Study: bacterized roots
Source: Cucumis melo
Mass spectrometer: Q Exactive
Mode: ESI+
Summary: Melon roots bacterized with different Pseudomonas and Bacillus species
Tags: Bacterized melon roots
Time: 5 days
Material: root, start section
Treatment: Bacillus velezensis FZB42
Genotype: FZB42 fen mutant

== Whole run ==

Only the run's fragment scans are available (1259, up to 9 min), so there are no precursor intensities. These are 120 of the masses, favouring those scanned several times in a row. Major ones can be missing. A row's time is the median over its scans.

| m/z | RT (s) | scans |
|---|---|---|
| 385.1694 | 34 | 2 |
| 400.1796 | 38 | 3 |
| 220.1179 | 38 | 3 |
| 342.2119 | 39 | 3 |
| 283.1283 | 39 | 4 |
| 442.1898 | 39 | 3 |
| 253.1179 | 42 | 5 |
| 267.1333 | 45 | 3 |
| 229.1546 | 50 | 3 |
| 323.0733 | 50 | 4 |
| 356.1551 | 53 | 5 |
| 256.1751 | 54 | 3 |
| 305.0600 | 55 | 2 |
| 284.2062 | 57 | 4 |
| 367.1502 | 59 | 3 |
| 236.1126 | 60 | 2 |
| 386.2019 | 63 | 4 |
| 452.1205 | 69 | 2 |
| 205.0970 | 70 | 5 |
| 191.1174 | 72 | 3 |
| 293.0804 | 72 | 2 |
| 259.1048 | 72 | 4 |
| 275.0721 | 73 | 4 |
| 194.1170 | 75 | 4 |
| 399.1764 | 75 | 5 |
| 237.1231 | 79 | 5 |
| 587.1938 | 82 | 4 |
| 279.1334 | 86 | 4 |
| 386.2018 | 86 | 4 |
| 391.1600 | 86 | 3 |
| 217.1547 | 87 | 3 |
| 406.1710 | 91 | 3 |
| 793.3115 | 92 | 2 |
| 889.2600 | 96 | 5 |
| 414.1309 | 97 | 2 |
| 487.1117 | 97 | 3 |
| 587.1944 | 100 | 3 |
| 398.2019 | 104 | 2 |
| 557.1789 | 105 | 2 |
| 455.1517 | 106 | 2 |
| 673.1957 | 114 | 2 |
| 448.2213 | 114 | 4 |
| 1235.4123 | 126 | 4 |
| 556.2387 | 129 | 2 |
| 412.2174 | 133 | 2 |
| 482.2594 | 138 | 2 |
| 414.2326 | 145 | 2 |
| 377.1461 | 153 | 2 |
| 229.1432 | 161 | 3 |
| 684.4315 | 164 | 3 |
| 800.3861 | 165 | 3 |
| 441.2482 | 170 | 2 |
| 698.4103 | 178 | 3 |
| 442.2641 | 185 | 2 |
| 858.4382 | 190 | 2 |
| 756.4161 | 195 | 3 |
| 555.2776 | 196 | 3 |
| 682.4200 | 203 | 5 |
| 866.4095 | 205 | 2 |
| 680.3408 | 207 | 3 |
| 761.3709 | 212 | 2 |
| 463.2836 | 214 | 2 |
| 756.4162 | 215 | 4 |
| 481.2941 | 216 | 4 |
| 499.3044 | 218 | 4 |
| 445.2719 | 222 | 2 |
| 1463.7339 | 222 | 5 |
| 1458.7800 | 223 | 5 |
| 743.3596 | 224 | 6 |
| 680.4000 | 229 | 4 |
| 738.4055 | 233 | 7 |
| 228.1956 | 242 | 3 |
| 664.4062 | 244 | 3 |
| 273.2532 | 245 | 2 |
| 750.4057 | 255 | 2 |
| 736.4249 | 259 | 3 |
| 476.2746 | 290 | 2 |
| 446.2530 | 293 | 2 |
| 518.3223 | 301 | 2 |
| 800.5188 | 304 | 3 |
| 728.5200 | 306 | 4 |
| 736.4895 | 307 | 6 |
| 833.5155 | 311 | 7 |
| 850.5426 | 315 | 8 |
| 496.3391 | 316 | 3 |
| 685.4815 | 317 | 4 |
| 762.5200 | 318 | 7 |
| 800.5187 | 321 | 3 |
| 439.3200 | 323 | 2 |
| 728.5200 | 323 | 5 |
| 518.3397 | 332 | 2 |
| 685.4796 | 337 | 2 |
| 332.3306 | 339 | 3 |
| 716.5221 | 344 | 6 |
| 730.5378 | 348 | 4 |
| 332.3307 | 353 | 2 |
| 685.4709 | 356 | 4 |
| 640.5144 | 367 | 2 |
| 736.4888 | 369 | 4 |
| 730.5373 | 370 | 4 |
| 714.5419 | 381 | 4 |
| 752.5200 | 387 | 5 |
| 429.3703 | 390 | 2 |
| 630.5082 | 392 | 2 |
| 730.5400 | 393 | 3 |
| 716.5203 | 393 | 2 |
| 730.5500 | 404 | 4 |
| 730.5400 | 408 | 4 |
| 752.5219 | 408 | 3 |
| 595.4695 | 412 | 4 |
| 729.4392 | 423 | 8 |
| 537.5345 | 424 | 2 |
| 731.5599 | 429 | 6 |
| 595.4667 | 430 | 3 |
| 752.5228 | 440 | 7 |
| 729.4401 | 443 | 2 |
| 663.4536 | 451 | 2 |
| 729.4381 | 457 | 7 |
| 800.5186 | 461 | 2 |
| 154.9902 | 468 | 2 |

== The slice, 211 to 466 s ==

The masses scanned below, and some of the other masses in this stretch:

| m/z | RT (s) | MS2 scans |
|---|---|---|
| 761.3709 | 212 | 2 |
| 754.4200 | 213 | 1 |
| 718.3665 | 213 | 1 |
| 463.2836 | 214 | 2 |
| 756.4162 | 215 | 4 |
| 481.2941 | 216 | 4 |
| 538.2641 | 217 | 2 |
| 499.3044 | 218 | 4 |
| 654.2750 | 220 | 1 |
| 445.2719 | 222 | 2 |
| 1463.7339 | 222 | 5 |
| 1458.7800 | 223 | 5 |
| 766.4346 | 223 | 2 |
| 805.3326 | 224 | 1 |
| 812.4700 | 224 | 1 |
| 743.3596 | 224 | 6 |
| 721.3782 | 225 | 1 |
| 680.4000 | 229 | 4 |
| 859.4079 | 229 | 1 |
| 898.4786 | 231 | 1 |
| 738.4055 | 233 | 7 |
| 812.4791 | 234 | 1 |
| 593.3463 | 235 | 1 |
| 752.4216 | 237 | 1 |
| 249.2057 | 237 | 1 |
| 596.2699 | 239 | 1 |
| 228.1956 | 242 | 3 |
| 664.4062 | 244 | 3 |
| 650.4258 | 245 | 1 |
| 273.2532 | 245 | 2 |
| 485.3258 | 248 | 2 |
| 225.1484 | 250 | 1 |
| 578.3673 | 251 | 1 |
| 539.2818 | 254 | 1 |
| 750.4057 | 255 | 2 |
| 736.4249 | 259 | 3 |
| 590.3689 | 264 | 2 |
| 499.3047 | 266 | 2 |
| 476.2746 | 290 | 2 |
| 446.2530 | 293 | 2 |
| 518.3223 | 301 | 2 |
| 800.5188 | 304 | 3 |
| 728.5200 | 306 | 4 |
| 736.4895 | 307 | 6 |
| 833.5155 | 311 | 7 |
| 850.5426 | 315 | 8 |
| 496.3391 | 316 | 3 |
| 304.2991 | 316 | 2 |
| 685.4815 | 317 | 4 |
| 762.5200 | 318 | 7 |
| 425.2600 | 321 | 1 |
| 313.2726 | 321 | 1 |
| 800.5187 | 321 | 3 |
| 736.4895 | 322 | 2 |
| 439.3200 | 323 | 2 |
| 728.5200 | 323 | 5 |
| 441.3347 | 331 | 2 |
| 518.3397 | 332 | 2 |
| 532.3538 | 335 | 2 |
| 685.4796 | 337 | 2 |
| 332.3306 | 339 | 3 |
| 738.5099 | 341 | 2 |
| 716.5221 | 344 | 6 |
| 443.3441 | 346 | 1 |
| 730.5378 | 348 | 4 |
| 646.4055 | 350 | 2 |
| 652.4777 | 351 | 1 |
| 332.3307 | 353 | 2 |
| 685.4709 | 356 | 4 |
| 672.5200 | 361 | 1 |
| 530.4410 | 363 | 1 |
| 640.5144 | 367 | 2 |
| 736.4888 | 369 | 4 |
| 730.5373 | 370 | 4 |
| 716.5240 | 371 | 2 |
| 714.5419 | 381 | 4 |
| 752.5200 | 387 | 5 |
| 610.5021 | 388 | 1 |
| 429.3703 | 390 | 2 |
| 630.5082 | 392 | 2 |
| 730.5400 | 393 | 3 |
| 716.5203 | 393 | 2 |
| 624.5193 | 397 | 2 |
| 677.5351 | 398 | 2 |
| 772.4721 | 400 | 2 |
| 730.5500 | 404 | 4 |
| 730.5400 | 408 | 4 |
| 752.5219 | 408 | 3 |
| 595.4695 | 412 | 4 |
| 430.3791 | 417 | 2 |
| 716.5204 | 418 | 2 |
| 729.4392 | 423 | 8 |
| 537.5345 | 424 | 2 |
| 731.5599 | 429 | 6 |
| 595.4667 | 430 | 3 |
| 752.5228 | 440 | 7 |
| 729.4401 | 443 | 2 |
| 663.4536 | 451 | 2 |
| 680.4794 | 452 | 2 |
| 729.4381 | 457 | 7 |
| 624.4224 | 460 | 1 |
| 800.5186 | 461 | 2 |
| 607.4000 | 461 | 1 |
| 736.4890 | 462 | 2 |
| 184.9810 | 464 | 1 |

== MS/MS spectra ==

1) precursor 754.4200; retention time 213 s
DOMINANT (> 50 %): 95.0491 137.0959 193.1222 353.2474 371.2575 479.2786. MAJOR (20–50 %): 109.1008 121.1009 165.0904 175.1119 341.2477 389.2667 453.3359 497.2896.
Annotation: By mass alone: 137.0959 C9H13O+, 121.1009 C9H13+, 109.1008 C8H13+, 95.0491 C6H7O+. No formula scored well. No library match.

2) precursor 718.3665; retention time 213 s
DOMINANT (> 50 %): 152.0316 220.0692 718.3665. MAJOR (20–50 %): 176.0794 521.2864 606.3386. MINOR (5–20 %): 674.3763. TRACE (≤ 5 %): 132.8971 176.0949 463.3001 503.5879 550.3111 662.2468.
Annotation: Precursor loses CO2 to 674.3763. Tentative formulas, best first: C38H53N3NaO9+ 0.19. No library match.

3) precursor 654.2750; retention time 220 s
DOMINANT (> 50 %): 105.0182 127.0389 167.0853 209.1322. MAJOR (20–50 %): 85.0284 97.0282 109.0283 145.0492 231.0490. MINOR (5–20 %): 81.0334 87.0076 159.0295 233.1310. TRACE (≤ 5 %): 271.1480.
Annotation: Tentative formulas, best first: C31H44NO14+ 0.56. The first would be C31H40O14 as [M+NH4]+. If C31H44NO14+: fragments: 271.1480 C21H19+, 231.0490 C9H11O7+, 209.1322 C16H17+, 167.0853 C13H11+, 159.0295 C6H7O5+, 145.0492 C6H9O4+, 127.0389 C6H7O3+, 109.0283 C6H5O2+, 105.0182 C3H5O4+, 97.0282 C5H5O2+, 87.0076 C3H3O3+, 85.0284 C4H5O2+, 81.0334 C5H5O+. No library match.

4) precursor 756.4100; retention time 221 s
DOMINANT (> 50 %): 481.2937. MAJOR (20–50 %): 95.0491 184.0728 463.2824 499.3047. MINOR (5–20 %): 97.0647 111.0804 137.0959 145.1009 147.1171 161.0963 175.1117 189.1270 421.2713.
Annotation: By mass alone: 147.1171 C11H15+, 145.1009 C11H13+, 137.0959 C9H13O+, 111.0804 C7H11O+, 97.0647 C6H9O+, 95.0491 C6H7O+. Tentative formulas, best first: C45H58NO9+ 0.32. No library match.

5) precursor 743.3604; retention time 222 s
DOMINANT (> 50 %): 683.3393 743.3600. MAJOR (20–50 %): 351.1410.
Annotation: [M+Na]+ of C38H56O13; probably Cucurbitacin B 2-O-beta-D-glucoside, CC(=O)OC(C)(C)C=CC(=O)C(C)(O)C1C(O)CC2(C)C3CC=C4C(CC(OC5OC(CO)C(O)C(O)C5O)C(=O)C4(C)C)C3(C)C(=O)CC12C or a near isomer. Class: Steroids and steroid derivatives.
Fragment ions:
  743.3600 = precursor
  683.3393 = C36H52NaO11+ (C2H4O2 lost)
  351.1410 = C16H24NaO7+
Ranked candidates for C38H56O13 [M+Na]+:
  Cucurbitacin B 2-O-beta-D-glucoside, CC(=O)OC(C)(C)C=CC(=O)C(C)(O)C1C(O)CC2(C)C3CC=C4C(CC(OC5OC(CO)C(O)C(O)C5O)C(=O)C4(C)C)C3(C)C(=O)CC12C: 0.49
  CC(=O)OC(C)(C)C=CC(=O)C(C)(O)C1C(OC2OC(CO)C(O)C(O)C2O)CC2(C)C3CC=C4C(CC(O)C(=O)C4(C)C)C3(C)C(=O)CC12C: 0.05
  CC(=O)OC(C)(C)C=CC(=O)C(C)(O)C1C(O)CC2(C)C3CC=C4C(CC5OC6OC(CO)C(O)C(O)C6OC5(O)C4(C)C)C3(C)C(=O)CC12C: 0.05
  not listed: 0.41

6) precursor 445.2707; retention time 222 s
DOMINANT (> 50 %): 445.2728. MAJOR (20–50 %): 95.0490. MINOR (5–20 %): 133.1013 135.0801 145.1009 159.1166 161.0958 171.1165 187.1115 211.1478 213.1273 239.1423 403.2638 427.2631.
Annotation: By mass alone: 171.1165 C13H15+, 159.1166 C12H15+, 145.1009 C11H13+, 133.1013 C10H13+, 95.0490 C6H7O+. Tentative formulas, best first: C22H41N2O5S+ 0.24. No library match. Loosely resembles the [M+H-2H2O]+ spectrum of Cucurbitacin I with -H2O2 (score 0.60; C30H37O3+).

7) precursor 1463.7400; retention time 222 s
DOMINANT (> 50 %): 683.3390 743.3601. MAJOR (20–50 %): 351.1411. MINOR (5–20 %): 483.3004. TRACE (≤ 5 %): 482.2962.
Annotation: Comes out with scan 5, and together they fit one molecule, C38H56O13, as [M+Na]+ there and [2M+Na]+ here. So this ion is probably C76H112NaO26+.

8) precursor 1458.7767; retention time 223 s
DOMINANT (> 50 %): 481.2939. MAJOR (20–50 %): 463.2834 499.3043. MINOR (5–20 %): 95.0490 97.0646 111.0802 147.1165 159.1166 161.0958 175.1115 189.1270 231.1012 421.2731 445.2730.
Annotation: [2M+NH4]+ of C38H56O13; a weak lead is Cucurbitacin B 2-O-beta-D-glucoside, CC(=O)OC(C)(C)C=CC(=O)C(C)(O)C1C(O)CC2(C)C3CC=C4C(CC(OC5OC(CO)C(O)C(O)C5O)C(=O)C4(C)C)C3(C)C(=O)CC12C or something close to it. Class: Steroids and steroid derivatives. This ion alone may not settle the call.
Fragment ions:
  499.3043 = C30H43O6+
  481.2939 = C30H41O5+
  463.2834 = C30H39O4+
  445.2730 = C30H37O3+
  421.2731 = C28H37O3+
  231.1012 = C14H15O3+
  189.1270 = C13H17O+
  175.1115 = C12H15O+
  161.0958 = C11H13O+
  159.1166 = C12H15+
  147.1165 = C11H15+
  111.0802 = C7H11O+
  97.0646 = C6H9O+
  95.0490 = C6H7O+

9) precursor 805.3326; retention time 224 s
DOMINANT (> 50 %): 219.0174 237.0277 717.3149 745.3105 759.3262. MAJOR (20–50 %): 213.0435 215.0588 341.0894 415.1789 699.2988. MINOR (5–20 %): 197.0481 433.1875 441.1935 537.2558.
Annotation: Precursor loses CH2O2 to 759.3262, C2H4O2 to 745.3105. No formula scored well. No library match.

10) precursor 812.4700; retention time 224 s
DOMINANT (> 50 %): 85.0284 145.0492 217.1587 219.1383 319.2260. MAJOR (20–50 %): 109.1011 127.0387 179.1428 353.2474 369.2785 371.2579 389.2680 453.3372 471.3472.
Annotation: By mass alone: 127.0387 C6H7O3+, 109.1011 C8H13+, 85.0284 C4H5O2+. No formula scored well. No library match.

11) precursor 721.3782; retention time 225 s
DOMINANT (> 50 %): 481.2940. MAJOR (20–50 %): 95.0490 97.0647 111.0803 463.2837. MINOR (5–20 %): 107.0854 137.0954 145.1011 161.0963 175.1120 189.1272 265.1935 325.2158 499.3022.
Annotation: Elutes with scan 5, and together they fit one molecule, C38H56O13, as [M+Na]+ there and [M+H]+ here. C38H56O13, seen as [M+H]+. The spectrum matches Cucurbitacin B 2-O-beta-D-glucoside, CC(=O)OC(C)(C)C=CC(=O)C(C)(O)C1C(O)CC2(C)C3CC=C4C(CC(OC5OC(CO)C(O)C(O)C5O)C(=O)C4(C)C)C3(C)C(=O)CC12C (MSI level 2). Isomers are not excluded.
Fragment ions:
  481.2940 = C30H41O5+
  463.2837 = C30H39O4+
  325.2158 = C22H29O2+
  265.1935 = C20H25+
  189.1272 = C13H17O+
  175.1120 = C12H15O+
  161.0963 = C11H13O+
  145.1011 = C11H13+
  137.0954 = C9H13O+
  111.0803 = C7H11O+
  107.0854 = C8H11+
  97.0647 = C6H9O+
  95.0490 = C6H7O+

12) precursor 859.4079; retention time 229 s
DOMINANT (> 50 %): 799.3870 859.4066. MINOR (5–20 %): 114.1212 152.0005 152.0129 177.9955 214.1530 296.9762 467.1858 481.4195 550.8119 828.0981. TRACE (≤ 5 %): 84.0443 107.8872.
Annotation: Ion formula probably C43H64NaO16+. This scan alone may not settle the call.
Fragment ions:
  859.4066 = precursor
  799.3870 = C41H60NaO14+ (C2H4O2 lost)
  467.1858 = C30H27O5+

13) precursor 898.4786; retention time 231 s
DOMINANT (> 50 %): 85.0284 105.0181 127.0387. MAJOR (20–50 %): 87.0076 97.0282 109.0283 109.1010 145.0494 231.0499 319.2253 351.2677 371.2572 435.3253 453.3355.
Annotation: C45H72NO17+; most likely C45H68O17 as [M+NH4]+. No structure assigned.
Fragment ions:
  453.3355 = C30H45O3+
  435.3253 = C30H43O2+
  371.2572 = C24H35O3+
  351.2677 = C25H35O+
  319.2253 = C20H31O3+
  231.0499 = C9H11O7+
  145.0494 = C6H9O4+
  127.0387 = C6H7O3+
  109.1010 = C8H13+
  109.0283 = C6H5O2+
  105.0181 = C3H5O4+
  97.0282 = C5H5O2+
  87.0076 = C3H3O3+
  85.0284 = C4H5O2+

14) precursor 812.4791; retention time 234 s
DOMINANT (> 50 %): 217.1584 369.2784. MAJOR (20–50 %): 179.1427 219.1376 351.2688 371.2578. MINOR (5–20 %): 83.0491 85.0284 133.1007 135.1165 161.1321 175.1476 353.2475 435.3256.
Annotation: C42H70NO14+; most likely C42H66O14 as [M+NH4]+. No structure assigned.
Fragment ions:
  435.3256 = C30H43O2+
  371.2578 = C24H35O3+
  369.2784 = C25H37O2+
  353.2475 = C24H33O2+
  351.2688 = C25H35O+
  219.1376 = C14H19O2+
  217.1584 = C15H21O+
  179.1427 = C12H19O+
  175.1476 = C13H19+
  161.1321 = C12H17+
  135.1165 = C10H15+
  133.1007 = C10H13+
  85.0284 = C4H5O2+
  83.0491 = C5H7O+

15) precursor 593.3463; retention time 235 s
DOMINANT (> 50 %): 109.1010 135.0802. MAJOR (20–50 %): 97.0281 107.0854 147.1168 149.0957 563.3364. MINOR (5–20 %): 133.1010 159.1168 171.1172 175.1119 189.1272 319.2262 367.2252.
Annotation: Ion formula probably C36H49O7+. This ion alone may not settle the call.
Fragment ions:
  563.3364 = C35H47O6+ (CH2O lost)
  367.2252 = C24H31O3+
  319.2262 = C20H31O3+
  189.1272 = C13H17O+
  175.1119 = C12H15O+
  171.1172 = C13H15+
  159.1168 = C12H15+
  149.0957 = C10H13O+
  147.1168 = C11H15+
  135.0802 = C9H11O+
  133.1010 = C10H13+
  109.1010 = C8H13+
  107.0854 = C8H11+
  97.0281 = C5H5O2+

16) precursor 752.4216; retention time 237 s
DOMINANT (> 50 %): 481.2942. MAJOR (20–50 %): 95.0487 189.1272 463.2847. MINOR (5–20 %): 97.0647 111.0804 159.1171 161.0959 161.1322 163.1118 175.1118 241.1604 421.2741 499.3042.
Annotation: C39H62NO13+; most likely C39H58O13 as [M+NH4]+. No structure assigned. Class: Steroids and steroid derivatives.
Fragment ions:
  499.3042 = C30H43O6+
  481.2942 = C30H41O5+
  421.2741 = C28H37O3+
  189.1272 = C13H17O+
  175.1118 = C12H15O+
  163.1118 = C11H15O+
  161.1322 = C12H17+
  161.0959 = C11H13O+
  159.1171 = C12H15+
  111.0804 = C7H11O+
  97.0647 = C6H9O+
  95.0487 = C6H7O+

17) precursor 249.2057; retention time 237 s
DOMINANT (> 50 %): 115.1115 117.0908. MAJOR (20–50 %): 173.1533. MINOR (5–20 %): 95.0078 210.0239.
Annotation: [M+H]+ of C13H28O4; a weak lead is Tri(propylene glycol) butyl ether, CCCCOCC(C)OCC(C)OCC(C)O or something close to it. Class: Organooxygen compounds.
Fragment ions:
  173.1533 = C10H21O2+ (C3H8O2 lost)
  117.0908 = C6H13O2+
  115.1115 = C7H15O+
Ranked candidates for C13H28O4 [M+H]+:
  Tri(propylene glycol) butyl ether, CCCCOCC(C)OCC(C)OCC(C)O: 0.38
  1-[1-(2-butoxypropoxy)propan-2-yloxy]propan-2-ol, CCCCOC(C)COCC(C)OCC(C)O: 0.16
  Tripropylene glycol butyl ether, CCCCOC(CC)OC(C)COC(O)CC: 0.05
  2-[2-(2-butoxypropoxy)propoxy]propan-1-ol, CCCCOC(C)COC(C)COC(C)CO: 0.05
  not listed: 0.36

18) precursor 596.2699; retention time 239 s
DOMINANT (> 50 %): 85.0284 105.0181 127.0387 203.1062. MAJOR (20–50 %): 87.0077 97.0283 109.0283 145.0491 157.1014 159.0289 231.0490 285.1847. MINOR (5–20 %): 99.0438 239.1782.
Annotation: Ion formula probably C29H42NO12+.
Fragment ions:
  285.1847 = C19H25O2+
  239.1782 = C18H23+
  231.0490 = C9H11O7+
  203.1062 = C13H15O2+
  159.0289 = C6H7O5+
  157.1014 = C12H13+
  145.0491 = C6H9O4+
  127.0387 = C6H7O3+
  109.0283 = C6H5O2+
  105.0181 = C3H5O4+
  99.0438 = C5H7O2+
  97.0283 = C5H5O2+
  87.0077 = C3H3O3+
  85.0284 = C4H5O2+

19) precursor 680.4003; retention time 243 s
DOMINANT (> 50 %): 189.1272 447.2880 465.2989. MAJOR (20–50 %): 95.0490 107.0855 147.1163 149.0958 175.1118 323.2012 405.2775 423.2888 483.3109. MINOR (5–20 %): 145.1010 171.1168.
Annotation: C36H58NO11+; most likely C36H54O11 as [M+NH4]+. No structure assigned.
Fragment ions:
  483.3109 = C30H43O5+
  423.2888 = C28H39O3+
  323.2012 = C22H27O2+
  189.1272 = C13H17O+
  175.1118 = C12H15O+
  171.1168 = C13H15+
  149.0958 = C10H13O+
  147.1163 = C11H15+
  145.1010 = C11H13+
  107.0855 = C8H11+
  95.0490 = C6H7O+

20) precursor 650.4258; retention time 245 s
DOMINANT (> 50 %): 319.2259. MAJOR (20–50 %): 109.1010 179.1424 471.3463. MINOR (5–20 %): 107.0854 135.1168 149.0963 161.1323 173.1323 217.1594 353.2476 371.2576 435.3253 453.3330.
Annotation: C36H60NO9+; most likely C36H56O9 as [M+NH4]+. No structure assigned.
Fragment ions:
  471.3463 = C30H47O4+
  371.2576 = C24H35O3+
  353.2476 = C24H33O2+
  319.2259 = C20H31O3+
  217.1594 = C15H21O+
  179.1424 = C12H19O+
  173.1323 = C13H17+
  161.1323 = C12H17+
  149.0963 = C10H13O+
  135.1168 = C10H15+
  109.1010 = C8H13+
  107.0854 = C8H11+
Ranked candidates for C36H56O9 [M+NH4]+:
  CC(C)=CC1CC(C)(O)C2C(CC3(C)C4CC=C5C(CCC(OC6OC(CO)C(O)C(O)C6O)C5(C)C)C4(C)C(=O)CC23C)O1 (in silico): 0.14
  not listed: 0.86

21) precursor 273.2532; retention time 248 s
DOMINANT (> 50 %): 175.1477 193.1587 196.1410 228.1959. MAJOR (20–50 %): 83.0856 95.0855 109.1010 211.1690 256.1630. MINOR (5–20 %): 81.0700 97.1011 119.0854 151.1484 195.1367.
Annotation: Precursor loses C2H7N to 228.1959. By mass alone: 109.1010 C8H13+, 97.1011 C7H13+, 83.0856 C6H11+. No formula scored well. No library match.

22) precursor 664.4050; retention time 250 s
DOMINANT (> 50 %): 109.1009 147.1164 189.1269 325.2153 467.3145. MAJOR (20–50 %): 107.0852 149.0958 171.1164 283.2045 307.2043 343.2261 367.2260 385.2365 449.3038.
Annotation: C36H58NO10+; most likely C36H54O10 as [M+NH4]+. No structure assigned. Class: Steroids and steroid derivatives.
Fragment ions:
  467.3145 = C30H43O4+
  385.2365 = C24H33O4+
  367.2260 = C24H31O3+
  343.2261 = C22H31O3+
  325.2153 = C22H29O2+
  307.2043 = C22H27O+
  283.2045 = C20H27O+
  189.1269 = C13H17O+
  171.1164 = C13H15+
  149.0958 = C10H13O+
  147.1164 = C11H15+
  109.1009 = C8H13+
  107.0852 = C8H11+
Ranked candidates for C36H54O10 [M+NH4]+:
  CC(C)=CC1CC(C)(O)C2C(CC3(C)C4CC=C5C(CC(OC6OC(CO)C(O)C(O)C6O)C(=O)C5(C)C)C4(C)C(=O)CC23C)O1 (in silico): 0.12
  not listed: 0.88

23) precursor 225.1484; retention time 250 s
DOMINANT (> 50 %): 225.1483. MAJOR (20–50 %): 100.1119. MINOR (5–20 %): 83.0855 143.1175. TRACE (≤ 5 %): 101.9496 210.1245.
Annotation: Ion formula probably C13H21O3+. The call may need more than this one scan.

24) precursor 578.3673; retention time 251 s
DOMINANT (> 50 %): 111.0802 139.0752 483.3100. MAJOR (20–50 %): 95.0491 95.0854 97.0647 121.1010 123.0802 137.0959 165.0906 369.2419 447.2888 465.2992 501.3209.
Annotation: C32H52NO8+; most likely C32H48O8 as [M+NH4]+. No structure assigned. Class: Steroids and steroid derivatives.
Fragment ions:
  501.3209 = C30H45O6+ (C2H7NO2 lost)
  483.3100 = C30H43O5+
  465.2992 = C30H41O4+
  447.2888 = C30H39O3+
  369.2419 = C24H33O3+
  165.0906 = C10H13O2+
  139.0752 = C8H11O2+
  137.0959 = C9H13O+
  123.0802 = C8H11O+
  121.1010 = C9H13+
  111.0802 = C7H11O+
  97.0647 = C6H9O+
  95.0854 = C7H11+
  95.0491 = C6H7O+
Ranked candidates for C32H48O8 [M+NH4]+:
  Cucurbitacin c, CC(=O)OC(C)(C)C=CC(=O)C(C)(O)C1C(O)CC2(C)C3CC=C4C(CCC(O)C4(C)C)C3(CO)C(=O)CC12C: 0.27
  Cucurbitacin q1, CC(=O)OC(C)(C)C=CC(=O)C(C)(O)C1C(O)CC2(C)C3CC=C4C(CC(O)C(O)C4(C)C)C3(C)C(=O)CC12C: 0.25
  CC(=O)OC(C)(C)C=CC(=O)C(C)(O)C1C(O)CC2(C)C3CC=C(C(C)C)C(CC(=O)CO)C3(C)C(=O)CC12C: 0.03
  not listed: 0.45

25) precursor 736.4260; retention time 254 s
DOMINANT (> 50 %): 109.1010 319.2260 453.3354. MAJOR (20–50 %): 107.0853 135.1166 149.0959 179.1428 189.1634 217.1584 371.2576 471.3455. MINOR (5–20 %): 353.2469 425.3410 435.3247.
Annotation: C39H62NO12+; most likely C39H58O12 as [M+NH4]+. No structure assigned.
Fragment ions:
  471.3455 = C30H47O4+
  453.3354 = C30H45O3+
  435.3247 = C30H43O2+
  425.3410 = C29H45O2+
  371.2576 = C24H35O3+
  353.2469 = C24H33O2+
  319.2260 = C20H31O3+
  217.1584 = C15H21O+
  189.1634 = C14H21+
  179.1428 = C12H19O+
  149.0959 = C10H13O+
  135.1166 = C10H15+
  109.1010 = C8H13+
  107.0853 = C8H11+

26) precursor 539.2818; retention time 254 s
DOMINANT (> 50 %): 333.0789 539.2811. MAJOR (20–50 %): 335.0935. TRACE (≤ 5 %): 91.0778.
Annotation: Ion formula probably C26H44NaO10+. Class: Prenol lipids.
Fragment ions:
  539.2811 = precursor
  335.0935 = C11H20NaO10+
  333.0789 = C11H18NaO10+

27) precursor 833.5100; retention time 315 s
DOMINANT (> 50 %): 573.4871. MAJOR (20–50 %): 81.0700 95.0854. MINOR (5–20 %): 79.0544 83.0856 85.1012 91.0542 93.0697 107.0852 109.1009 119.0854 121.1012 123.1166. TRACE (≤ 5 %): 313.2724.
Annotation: By mass alone: 123.1166 C9H15+, 121.1012 C9H13+, 119.0854 C9H11+, 109.1009 C8H13+, 107.0852 C8H11+, 95.0854 C7H11+, 93.0697 C7H9+, 91.0542 C7H7+, 85.1012 C6H13+, 83.0856 C6H11+, 81.0700 C6H9+, 79.0544 C6H7+. No formula scored well. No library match.

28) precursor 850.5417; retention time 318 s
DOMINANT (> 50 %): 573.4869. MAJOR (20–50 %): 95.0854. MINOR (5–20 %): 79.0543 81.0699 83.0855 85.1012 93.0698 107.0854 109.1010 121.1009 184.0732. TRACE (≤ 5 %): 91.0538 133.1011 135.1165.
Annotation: [M+NH4]+ of PI 34:3, C43H77O13P (rule-based lipid annotation).
Fragment ions:
  573.4869 = C37H65O4+
  135.1165 = C10H15+
  121.1009 = C9H13+
  109.1010 = C8H13+
  107.0854 = C8H11+
  95.0854 = C7H11+
  93.0698 = C7H9+
  91.0538 = C7H7+
  85.1012 = C6H13+
  83.0855 = C6H11+
  81.0699 = C6H9+
  79.0543 = C6H7+

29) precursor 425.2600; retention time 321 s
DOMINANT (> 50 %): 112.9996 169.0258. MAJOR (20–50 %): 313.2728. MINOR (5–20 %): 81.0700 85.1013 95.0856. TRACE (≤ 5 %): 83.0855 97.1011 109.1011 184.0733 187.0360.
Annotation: By mass alone: 95.0856 C7H11+, 85.1013 C6H13+, 81.0700 C6H9+. No formula scored well. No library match.

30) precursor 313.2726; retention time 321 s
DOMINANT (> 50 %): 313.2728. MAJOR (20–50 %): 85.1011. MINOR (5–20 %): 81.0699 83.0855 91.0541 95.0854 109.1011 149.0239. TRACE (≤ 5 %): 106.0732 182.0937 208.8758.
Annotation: A weak lead: MG 16:0, C19H38O4, [M+H-H2O]+.
Fragment ions:
  313.2728 = precursor
  109.1011 = C8H13+
  95.0854 = C7H11+
  91.0541 = C7H7+
  85.1011 = C6H13+
  83.0855 = C6H11+
  81.0699 = C6H9+

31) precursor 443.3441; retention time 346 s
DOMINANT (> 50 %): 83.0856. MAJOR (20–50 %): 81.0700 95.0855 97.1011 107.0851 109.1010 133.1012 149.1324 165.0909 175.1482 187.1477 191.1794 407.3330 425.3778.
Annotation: By mass alone: 149.1324 C11H17+, 133.1012 C10H13+, 109.1010 C8H13+, 107.0851 C8H11+, 97.1011 C7H13+, 95.0855 C7H11+, 83.0856 C6H11+, 81.0700 C6H9+. No formula scored well. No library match.

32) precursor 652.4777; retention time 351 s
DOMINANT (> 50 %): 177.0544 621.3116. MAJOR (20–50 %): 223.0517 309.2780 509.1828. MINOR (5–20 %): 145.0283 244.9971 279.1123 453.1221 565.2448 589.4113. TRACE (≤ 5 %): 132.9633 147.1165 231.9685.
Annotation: [M+NH4]+ of C37H62O8; a weak lead is COc1cc(C=CC(=O)OCCCCCCCCCCCCCCCCCCCCCCCC(=O)OCC(O)CO)ccc1O or something close to it. Class: Cinnamic acids and derivatives.
Fragment ions:
  589.4113 = C35H57O7+
  309.2780 = C20H37O2+
  177.0544 = C10H9O3+
  147.1165 = C11H15+
  145.0283 = C9H5O2+

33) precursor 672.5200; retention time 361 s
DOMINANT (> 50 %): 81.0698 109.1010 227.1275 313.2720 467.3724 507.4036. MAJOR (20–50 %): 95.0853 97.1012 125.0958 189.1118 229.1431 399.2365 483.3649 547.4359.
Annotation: Tentative formulas, best first: C41H70NO6+ 0.74. The first would be C41H66O6 as [M+NH4]+. If C41H70NO6+: assigned product ions: 547.4359 C34H59O5+, 507.4036 C31H55O5+, 467.3724 C28H51O5+, 313.2720 C19H37O3+, 229.1431 C12H21O4+, 227.1275 C12H19O4+, 189.1118 C9H17O4+, 125.0958 C8H13O+, 109.1010 C8H13+, 97.1012 C7H13+, 95.0853 C7H11+, 81.0698 C6H9+. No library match.

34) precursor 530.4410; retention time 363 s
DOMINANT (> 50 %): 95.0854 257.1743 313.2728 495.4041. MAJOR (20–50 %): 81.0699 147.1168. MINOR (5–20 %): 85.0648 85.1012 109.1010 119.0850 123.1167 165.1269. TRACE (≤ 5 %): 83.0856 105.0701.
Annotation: Ion formula probably C30H60NO6+.
Fragment ions:
  495.4041 = C30H55O5+ (H2O + NH3 lost)
  313.2728 = C19H37O3+
  257.1743 = C14H25O4+
  165.1269 = C11H17O+
  147.1168 = C11H15+
  123.1167 = C9H15+
  119.0850 = C9H11+
  109.1010 = C8H13+
  95.0854 = C7H11+
  85.1012 = C6H13+
  85.0648 = C5H9O+
  83.0856 = C6H11+
  81.0699 = C6H9+

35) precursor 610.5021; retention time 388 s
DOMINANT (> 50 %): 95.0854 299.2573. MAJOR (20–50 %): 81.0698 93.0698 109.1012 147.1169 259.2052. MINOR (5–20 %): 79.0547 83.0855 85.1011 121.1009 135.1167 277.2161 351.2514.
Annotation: Ion formula probably C36H68NO6+.
Fragment ions:
  351.2514 = C21H35O4+
  299.2573 = C18H35O3+
  277.2161 = C18H29O2+
  259.2052 = C18H27O+
  147.1169 = C11H15+
  135.1167 = C10H15+
  121.1009 = C9H13+
  109.1012 = C8H13+
  95.0854 = C7H11+
  93.0698 = C7H9+
  85.1011 = C6H13+
  83.0855 = C6H11+
  81.0698 = C6H9+
  79.0547 = C6H7+

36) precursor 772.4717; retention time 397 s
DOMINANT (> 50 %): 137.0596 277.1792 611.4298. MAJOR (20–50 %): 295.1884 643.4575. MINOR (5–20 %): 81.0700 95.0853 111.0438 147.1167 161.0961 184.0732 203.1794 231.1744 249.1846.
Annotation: By mass alone: 147.1167 C11H15+, 111.0438 C6H7O2+, 95.0853 C7H11+, 81.0700 C6H9+. No formula scored well. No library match.

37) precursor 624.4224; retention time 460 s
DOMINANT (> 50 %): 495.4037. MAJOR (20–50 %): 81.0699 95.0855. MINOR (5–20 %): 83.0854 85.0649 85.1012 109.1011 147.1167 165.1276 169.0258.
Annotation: Ion formula probably C31H63NO9P+.
Fragment ions:
  495.4037 = C30H55O5+
  169.0258 = C4H10O5P+
  165.1276 = C11H17O+
  147.1167 = C11H15+
  109.1011 = C8H13+
  95.0855 = C7H11+
  85.1012 = C6H13+
  85.0649 = C5H9O+
  83.0854 = C6H11+
  81.0699 = C6H9+

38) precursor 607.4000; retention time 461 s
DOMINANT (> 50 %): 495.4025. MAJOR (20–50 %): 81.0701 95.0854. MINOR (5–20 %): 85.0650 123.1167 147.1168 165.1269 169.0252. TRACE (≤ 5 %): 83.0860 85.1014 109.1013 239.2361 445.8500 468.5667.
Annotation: By mass alone: 147.1168 C11H15+, 123.1167 C9H15+, 95.0854 C7H11+, 85.0650 C5H9O+, 81.0701 C6H9+. No formula scored well. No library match.

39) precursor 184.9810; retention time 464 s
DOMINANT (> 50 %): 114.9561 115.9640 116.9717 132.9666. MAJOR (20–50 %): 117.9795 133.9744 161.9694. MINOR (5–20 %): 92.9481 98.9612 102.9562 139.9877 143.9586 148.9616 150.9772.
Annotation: Reads as inorganic or metal-containing ion.

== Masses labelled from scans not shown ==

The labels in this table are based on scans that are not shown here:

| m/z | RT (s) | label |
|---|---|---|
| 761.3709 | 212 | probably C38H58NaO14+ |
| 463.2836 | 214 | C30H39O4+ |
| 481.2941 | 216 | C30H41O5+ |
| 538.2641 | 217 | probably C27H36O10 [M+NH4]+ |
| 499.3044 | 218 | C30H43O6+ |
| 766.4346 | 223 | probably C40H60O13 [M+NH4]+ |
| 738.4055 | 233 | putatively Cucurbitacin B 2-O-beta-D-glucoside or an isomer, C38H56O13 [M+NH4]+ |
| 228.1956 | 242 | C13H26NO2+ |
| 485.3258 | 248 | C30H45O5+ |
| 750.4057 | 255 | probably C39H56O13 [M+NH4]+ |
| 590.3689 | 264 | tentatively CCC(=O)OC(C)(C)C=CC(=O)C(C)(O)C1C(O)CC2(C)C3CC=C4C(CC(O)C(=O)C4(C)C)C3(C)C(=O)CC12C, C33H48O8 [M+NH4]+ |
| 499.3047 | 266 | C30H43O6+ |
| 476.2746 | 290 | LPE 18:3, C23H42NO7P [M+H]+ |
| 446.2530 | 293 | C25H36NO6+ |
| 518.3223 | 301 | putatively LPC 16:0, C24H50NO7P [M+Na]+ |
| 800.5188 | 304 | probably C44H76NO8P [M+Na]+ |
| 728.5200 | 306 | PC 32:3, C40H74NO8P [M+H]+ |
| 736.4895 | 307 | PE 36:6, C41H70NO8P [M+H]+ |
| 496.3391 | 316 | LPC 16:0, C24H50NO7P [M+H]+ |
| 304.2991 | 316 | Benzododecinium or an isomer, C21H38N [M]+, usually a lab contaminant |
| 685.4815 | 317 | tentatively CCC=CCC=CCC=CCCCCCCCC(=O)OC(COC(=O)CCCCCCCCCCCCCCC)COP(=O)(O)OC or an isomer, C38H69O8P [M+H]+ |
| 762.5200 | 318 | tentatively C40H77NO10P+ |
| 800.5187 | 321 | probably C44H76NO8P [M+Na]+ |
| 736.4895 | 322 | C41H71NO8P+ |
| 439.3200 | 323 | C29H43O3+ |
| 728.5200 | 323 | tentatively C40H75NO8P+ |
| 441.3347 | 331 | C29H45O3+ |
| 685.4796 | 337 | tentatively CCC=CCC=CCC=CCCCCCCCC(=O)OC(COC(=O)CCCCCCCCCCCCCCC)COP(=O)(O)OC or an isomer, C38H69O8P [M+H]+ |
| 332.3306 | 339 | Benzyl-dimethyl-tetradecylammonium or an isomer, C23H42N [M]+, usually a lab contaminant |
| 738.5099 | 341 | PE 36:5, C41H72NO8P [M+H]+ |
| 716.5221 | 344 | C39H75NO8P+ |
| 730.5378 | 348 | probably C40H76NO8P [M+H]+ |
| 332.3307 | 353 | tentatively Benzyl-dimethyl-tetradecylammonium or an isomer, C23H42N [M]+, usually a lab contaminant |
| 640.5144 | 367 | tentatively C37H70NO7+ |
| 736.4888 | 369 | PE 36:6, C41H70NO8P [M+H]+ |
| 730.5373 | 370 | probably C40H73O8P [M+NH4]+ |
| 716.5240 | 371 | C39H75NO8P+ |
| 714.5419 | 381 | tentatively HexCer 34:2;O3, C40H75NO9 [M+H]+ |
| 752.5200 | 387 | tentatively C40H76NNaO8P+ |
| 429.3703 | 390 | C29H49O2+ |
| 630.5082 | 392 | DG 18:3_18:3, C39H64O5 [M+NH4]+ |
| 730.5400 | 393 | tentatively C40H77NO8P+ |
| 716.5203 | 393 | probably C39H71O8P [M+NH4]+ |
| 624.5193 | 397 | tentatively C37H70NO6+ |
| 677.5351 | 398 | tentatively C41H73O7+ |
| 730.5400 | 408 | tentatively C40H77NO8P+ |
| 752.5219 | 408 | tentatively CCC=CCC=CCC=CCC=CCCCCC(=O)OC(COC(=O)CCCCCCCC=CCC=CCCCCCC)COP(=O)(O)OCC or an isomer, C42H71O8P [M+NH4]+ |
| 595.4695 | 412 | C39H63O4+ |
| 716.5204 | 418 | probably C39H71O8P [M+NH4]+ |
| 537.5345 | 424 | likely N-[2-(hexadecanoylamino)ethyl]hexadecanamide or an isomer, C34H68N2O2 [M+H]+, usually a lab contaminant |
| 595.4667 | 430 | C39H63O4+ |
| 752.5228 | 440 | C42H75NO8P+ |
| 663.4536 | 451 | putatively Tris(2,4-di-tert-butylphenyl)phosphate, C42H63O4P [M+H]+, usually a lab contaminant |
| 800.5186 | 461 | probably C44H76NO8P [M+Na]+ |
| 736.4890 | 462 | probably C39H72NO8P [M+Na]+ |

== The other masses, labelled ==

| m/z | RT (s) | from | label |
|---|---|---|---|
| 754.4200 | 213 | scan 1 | unknown |
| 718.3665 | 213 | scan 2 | unknown |
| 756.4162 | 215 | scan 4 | unknown |
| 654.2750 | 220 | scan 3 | unknown |
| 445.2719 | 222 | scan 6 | unknown |
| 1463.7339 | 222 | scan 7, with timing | probably [2M+Na]+ of the molecule that gives 721.3782 (putatively Cucurbitacin B 2-O-beta-D-glucoside or an isomer) |
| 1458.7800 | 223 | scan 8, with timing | probably [2M+NH4]+ of the molecule that gives 721.3782 (putatively Cucurbitacin B 2-O-beta-D-glucoside or an isomer) |
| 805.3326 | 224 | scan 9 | unknown |
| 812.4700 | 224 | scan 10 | unknown |
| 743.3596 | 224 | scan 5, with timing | probably [M+Na]+ of the molecule that gives 721.3782 (putatively Cucurbitacin B 2-O-beta-D-glucoside or an isomer) |
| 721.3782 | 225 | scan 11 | putatively Cucurbitacin B 2-O-beta-D-glucoside or an isomer, C38H56O13 [M+H]+ |
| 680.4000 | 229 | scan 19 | probably C36H54O11 [M+NH4]+ |
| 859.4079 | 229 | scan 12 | tentatively C43H64NaO16+ |
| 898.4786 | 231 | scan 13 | probably C45H68O17 [M+NH4]+ |
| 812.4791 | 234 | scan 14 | probably C42H66O14 [M+NH4]+ |
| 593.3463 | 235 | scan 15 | tentatively C36H49O7+ |
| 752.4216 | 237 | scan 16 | probably C39H58O13 [M+NH4]+ |
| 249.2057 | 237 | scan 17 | tentatively Tri(propylene glycol) butyl ether or an isomer, C13H28O4 [M+H]+, usually a lab contaminant |
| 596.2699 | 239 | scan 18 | tentatively C29H42NO12+ |
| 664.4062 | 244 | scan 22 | probably C36H54O10 [M+NH4]+ |
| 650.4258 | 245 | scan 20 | probably C36H56O9 [M+NH4]+ |
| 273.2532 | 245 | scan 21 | unknown |
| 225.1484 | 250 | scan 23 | tentatively C13H21O3+ |
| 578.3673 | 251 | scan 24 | probably C32H48O8 [M+NH4]+ |
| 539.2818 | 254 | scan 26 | tentatively C26H44NaO10+ |
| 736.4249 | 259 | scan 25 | probably C39H58O12 [M+NH4]+ |
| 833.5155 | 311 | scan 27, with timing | probably [M+H]+ of the molecule that gives 850.5426 (PI 34:3) |
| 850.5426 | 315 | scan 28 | PI 34:3, C43H77O13P [M+NH4]+ |
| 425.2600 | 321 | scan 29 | unknown |
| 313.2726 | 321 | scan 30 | tentatively MG 16:0, C19H38O4 [M+H-H2O]+ |
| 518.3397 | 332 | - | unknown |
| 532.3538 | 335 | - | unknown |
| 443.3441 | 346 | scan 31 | unknown |
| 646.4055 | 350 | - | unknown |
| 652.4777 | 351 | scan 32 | tentatively COc1cc(C=CC(=O)OCCCCCCCCCCCCCCCCCCCCCCCC(=O)OCC(O)CO)ccc1O or an isomer, C37H62O8 [M+NH4]+ |
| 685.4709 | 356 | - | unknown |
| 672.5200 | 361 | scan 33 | unknown |
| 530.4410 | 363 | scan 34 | tentatively C30H60NO6+ |
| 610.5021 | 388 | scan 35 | tentatively C36H68NO6+ |
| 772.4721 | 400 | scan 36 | unknown |
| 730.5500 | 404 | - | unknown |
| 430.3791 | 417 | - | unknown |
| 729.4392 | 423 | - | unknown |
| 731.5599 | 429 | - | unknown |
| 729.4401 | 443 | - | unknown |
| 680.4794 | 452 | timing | probably [M+NH4]+ of the molecule that gives 663.4536 (putatively Tris(2,4-di-tert-butylphenyl)phosphate), usually a lab contaminant |
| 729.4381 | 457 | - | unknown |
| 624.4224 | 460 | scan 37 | tentatively C31H63NO9P+ |
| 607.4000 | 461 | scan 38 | unknown |
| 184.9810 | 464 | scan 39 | probably an inorganic or metal-containing ion |

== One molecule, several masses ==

- At 225 s, 4 masses probably come from one molecule, putatively Cucurbitacin B 2-O-beta-D-glucoside or an isomer (C38H56O13): 721.3782 [M+H]+, 743.3596 [M+Na]+, 1463.7339 [2M+Na]+ and 1458.7800 [2M+NH4]+.
- At 315 s, 2 masses probably come from one molecule, PI 34:3 (C43H77O13P): 850.5426 [M+NH4]+ and 833.5155 [M+H]+.
- At 451 s, 2 masses probably come from one molecule, putatively Tris(2,4-di-tert-butylphenyl)phosphate (C42H63O4P), usually a lab contaminant: 663.4536 [M+H]+ and 680.4794 [M+NH4]+.